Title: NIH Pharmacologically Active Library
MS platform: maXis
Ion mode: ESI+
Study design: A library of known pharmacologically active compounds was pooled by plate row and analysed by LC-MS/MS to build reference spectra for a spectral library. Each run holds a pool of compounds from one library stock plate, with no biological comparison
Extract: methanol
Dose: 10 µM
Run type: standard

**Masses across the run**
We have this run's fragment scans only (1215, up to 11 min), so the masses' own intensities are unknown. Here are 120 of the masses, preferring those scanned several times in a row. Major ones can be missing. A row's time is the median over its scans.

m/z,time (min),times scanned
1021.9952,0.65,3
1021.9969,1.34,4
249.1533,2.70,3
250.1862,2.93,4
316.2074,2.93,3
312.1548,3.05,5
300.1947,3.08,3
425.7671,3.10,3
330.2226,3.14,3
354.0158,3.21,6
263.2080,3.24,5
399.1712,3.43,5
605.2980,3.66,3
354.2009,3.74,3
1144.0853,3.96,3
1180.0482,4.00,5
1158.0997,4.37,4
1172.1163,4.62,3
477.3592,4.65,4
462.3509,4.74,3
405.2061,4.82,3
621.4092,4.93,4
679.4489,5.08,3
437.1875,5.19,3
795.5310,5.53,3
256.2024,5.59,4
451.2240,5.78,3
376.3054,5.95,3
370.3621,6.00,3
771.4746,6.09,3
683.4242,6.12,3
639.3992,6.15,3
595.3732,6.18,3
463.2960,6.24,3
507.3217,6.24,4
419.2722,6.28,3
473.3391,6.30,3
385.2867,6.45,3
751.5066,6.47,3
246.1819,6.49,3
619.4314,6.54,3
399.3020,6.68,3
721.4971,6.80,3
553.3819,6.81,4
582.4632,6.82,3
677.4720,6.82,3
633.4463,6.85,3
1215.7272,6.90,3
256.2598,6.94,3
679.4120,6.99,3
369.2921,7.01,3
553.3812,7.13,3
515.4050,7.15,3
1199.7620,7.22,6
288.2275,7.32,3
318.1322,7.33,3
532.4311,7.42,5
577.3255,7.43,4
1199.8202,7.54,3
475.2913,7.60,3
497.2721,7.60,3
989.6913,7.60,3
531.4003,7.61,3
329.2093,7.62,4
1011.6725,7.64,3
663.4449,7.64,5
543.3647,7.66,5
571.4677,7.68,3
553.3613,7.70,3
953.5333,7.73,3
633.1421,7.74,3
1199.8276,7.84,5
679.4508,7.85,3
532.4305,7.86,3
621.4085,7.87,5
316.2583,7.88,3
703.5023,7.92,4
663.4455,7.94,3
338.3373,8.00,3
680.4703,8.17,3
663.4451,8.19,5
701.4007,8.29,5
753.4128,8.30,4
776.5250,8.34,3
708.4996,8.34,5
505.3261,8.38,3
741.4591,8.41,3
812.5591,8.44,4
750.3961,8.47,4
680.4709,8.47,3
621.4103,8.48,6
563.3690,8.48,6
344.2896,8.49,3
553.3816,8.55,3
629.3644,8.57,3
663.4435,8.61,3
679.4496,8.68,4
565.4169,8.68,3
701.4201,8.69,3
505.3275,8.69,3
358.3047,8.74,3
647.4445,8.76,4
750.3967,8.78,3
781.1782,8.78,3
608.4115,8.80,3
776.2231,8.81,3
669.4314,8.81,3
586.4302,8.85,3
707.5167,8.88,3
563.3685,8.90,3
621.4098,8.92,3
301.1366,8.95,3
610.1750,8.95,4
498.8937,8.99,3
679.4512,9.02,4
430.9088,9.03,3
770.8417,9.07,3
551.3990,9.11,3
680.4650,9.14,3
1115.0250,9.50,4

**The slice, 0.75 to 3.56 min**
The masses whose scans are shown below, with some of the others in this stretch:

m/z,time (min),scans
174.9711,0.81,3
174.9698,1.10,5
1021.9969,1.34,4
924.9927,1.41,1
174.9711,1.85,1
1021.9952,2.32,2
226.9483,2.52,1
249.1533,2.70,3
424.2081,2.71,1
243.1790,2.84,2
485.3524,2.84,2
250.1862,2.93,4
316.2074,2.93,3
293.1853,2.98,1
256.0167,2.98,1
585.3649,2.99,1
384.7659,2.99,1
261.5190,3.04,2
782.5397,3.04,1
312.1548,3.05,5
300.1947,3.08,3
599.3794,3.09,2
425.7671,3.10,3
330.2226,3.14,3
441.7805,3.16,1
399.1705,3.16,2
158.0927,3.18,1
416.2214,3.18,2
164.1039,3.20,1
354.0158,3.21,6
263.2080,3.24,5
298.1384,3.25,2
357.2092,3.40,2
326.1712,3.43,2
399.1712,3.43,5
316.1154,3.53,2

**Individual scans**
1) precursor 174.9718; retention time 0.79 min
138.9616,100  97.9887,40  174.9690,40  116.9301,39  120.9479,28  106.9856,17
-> Reads as inorganic or metal-containing ion. A better scan would help confirm this. (p = 0.69)

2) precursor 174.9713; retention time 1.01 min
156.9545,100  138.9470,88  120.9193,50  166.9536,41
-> Reads as inorganic or metal-containing ion. A better scan would help confirm this. (p = 0.72)

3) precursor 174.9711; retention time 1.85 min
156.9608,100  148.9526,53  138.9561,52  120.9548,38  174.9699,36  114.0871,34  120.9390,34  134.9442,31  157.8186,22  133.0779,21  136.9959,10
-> Reads as inorganic or metal-containing ion. A better scan would help confirm this. (p = 0.68)

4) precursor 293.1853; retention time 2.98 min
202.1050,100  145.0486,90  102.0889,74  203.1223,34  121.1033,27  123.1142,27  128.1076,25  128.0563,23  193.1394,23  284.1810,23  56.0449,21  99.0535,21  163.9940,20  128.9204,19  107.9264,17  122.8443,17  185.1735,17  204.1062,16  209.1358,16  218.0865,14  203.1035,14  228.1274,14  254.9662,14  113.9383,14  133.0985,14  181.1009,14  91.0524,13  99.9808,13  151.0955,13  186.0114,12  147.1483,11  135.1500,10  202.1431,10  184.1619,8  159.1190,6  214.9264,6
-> Ion formula probably C16H25N2O3+. A better scan would help confirm this. Much of the strong signal is not assigned to this ion.

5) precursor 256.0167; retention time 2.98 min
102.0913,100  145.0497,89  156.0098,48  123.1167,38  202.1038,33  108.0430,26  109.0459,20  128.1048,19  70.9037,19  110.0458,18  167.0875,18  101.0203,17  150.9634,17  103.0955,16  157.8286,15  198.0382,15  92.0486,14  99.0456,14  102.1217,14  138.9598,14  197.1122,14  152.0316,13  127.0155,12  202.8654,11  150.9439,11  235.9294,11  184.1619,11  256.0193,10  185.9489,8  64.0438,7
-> Ion formula probably C9H8Cl2N5+. A better scan would help confirm this. Much of the strong signal is not assigned to this ion.

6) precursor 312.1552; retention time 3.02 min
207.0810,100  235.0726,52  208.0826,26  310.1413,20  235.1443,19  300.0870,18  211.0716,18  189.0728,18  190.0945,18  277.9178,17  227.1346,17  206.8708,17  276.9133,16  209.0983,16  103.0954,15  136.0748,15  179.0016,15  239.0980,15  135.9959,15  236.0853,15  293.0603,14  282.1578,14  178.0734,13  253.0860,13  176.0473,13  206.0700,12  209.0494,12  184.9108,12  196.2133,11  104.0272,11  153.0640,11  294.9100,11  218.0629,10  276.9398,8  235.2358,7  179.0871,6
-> Ion formula probably C17H23NNaO3+. Another ion of the same compound would help confirm this.

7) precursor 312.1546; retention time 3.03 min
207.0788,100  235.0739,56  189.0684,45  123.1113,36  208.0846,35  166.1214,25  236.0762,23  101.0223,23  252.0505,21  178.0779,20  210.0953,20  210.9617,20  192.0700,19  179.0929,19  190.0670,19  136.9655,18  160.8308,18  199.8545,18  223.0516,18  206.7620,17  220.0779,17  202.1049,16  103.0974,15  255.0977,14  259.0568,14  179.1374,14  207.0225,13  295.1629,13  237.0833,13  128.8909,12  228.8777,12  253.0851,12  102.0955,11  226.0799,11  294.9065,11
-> Ion formula probably C17H23NNaO3+. Another ion of the same compound would help confirm this. Much of the strong signal is not assigned to this ion.

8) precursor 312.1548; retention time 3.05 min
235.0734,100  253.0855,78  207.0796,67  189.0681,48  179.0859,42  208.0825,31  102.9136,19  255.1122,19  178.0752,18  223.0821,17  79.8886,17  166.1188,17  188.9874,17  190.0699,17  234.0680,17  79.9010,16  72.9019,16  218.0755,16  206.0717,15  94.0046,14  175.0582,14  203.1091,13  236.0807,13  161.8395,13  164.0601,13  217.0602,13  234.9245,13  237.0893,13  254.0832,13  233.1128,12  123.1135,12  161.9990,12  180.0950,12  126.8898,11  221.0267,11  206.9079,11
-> Ion formula probably C17H23NNaO3+. Another ion of the same compound would help confirm this. (p = 0.74).
Peak assignments:
- 253.0855 C14H14NaO3+ (C3H9N lost)
- 237.0893 C14H14NaO2+ (C3H9NO lost)
- 233.1128 C12H18NaO3+ (C5H5N lost)
- 218.0755 C10H13NNaO3+ (C7H10 lost)
- 189.0681 C15H9+
- 179.0859 C14H11+
- 166.1188 C8H17NNaO+

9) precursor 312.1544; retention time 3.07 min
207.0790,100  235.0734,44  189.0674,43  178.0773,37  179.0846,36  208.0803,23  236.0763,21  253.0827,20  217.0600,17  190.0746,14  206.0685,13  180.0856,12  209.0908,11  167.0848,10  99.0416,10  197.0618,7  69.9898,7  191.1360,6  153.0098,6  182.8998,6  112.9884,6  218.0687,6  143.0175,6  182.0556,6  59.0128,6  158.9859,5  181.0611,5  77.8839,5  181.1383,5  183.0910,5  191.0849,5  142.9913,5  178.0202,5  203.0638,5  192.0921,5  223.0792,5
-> Reads as calcium adduct ion (CaC17H24N2O+). (p = 0.53)

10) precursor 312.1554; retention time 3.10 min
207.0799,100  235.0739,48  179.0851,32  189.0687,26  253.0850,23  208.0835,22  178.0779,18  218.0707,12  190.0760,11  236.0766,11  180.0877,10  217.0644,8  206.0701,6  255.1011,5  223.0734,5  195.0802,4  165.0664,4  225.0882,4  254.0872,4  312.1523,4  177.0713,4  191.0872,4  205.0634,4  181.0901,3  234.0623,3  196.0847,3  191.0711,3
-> Reads as calcium adduct ion (CaC17H24N2O+). (p = 0.53)

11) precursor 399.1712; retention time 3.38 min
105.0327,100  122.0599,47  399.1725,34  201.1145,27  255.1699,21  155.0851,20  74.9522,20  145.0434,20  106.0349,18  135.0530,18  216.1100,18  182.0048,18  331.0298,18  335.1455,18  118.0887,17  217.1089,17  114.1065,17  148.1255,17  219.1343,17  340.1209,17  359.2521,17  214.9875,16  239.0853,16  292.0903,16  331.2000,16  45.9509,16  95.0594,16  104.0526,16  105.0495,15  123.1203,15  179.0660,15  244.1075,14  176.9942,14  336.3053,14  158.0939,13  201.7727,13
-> Ion formula probably C23H24N2NaO3+. Another ion of the same compound would help confirm this. (p = 0.57).
Peak assignments:
- 292.0903 C16H15NNaO3+
- 244.1075 C16H15NNa+
- 239.0853 C19H11+
- 179.0660 C8H12NaO3+
- 158.0939 C9H13NNa+
- 155.0851 C12H11+
- 135.0530 C5H8N2NaO+
- 122.0599 C7H8NO+

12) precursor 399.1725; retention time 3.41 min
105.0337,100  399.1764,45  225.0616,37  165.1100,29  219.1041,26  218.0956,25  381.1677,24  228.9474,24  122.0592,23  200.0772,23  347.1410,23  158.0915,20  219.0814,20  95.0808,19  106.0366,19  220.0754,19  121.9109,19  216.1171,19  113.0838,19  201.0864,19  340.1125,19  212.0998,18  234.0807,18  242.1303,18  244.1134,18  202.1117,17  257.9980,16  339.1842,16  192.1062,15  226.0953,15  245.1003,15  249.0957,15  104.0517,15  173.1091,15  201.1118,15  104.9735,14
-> Ion formula probably C23H24N2NaO3+. Another ion of the same compound would help confirm this. (p = 0.55).
Peak assignments:
- 347.1410 C21H19N2O3+ (C2H5Na lost)
- 244.1134 C18H14N+
- 225.0616 C11H10N2NaO2+
- 220.0754 C15H10NO+
- 219.0814 C16H11O+
- 201.0864 C11H14NaO2+
- 105.0337 C7H5O+

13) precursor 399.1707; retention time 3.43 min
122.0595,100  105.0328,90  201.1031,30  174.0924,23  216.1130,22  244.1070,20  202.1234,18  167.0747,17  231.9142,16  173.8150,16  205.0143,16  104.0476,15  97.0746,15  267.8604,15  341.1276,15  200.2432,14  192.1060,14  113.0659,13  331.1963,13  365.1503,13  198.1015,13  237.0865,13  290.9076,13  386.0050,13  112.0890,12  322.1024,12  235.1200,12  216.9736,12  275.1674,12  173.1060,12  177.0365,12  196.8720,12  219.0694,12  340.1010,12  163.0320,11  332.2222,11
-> Ion formula probably C23H24N2NaO3+. Another ion of the same compound would help confirm this. (p = 0.55).
Peak assignments:
- 244.1070 C16H15NNa+
- 237.0865 C14H14NaO2+
- 202.1234 C13H16NO+
- 201.1031 C12H13N2O+
- 174.0924 C11H12NO+
- 122.0595 C7H8NO+
- 105.0328 C7H5O+

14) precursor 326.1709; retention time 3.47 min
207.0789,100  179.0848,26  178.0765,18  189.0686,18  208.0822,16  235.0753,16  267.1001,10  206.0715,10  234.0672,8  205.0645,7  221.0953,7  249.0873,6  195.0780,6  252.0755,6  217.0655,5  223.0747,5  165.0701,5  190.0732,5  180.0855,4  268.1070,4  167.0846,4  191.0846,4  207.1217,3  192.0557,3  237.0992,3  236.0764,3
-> Ion formula probably C20H24NO3+. (p = 0.59).
Peak assignments:
- 267.1001 C17H15O3+ (C3H9N lost)
- 249.0873 C17H13O2+
- 223.0747 C15H11O2+
- 221.0953 C16H13O+
- 207.0789 C15H11O+
- 195.0780 C14H11O+
- 179.0848 C14H11+
- 165.0701 C13H9+

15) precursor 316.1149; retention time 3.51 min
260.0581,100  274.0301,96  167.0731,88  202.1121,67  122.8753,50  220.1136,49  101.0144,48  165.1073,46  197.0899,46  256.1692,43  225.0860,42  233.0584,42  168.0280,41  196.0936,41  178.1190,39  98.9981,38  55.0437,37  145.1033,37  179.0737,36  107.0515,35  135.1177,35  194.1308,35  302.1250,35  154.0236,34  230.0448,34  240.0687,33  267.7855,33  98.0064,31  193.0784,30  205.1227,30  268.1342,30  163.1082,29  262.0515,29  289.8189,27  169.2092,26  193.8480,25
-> Ion formula probably C19H19NNaS+. Another ion of the same compound would help confirm this. Much of the strong signal is not assigned to this ion.

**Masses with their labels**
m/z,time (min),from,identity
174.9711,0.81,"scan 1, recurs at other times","probably an inorganic or metal-containing ion (perhaps background, or a peak's tail)"
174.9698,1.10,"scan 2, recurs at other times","probably an inorganic or metal-containing ion (perhaps background, or a peak's tail)"
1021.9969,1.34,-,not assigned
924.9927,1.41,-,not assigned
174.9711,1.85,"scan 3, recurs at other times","probably an inorganic or metal-containing ion (perhaps background, or a peak's tail)"
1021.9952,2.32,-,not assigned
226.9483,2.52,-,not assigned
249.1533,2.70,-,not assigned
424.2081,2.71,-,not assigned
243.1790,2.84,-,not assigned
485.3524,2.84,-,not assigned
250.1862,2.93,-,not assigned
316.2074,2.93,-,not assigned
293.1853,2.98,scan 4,tentatively C16H25N2O3+ (the spectrum may be mixed)
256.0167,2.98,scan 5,tentatively C9H8Cl2N5+ (the spectrum may be mixed)
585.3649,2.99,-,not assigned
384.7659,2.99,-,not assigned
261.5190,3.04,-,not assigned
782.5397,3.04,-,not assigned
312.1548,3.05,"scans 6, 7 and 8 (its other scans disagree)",tentatively C17H23NNaO3+
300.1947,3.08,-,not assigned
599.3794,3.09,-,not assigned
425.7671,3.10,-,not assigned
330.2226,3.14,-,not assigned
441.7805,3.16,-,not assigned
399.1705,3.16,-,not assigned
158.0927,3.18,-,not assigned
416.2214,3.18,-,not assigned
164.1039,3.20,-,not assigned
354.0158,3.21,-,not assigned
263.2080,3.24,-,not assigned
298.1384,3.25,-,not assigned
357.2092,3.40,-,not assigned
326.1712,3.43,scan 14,tentatively C20H24NO3+
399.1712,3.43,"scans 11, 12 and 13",tentatively C23H24N2NaO3+
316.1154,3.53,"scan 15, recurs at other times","tentatively C19H19NNaS+ (the spectrum may be mixed) (perhaps background, or a peak's tail)"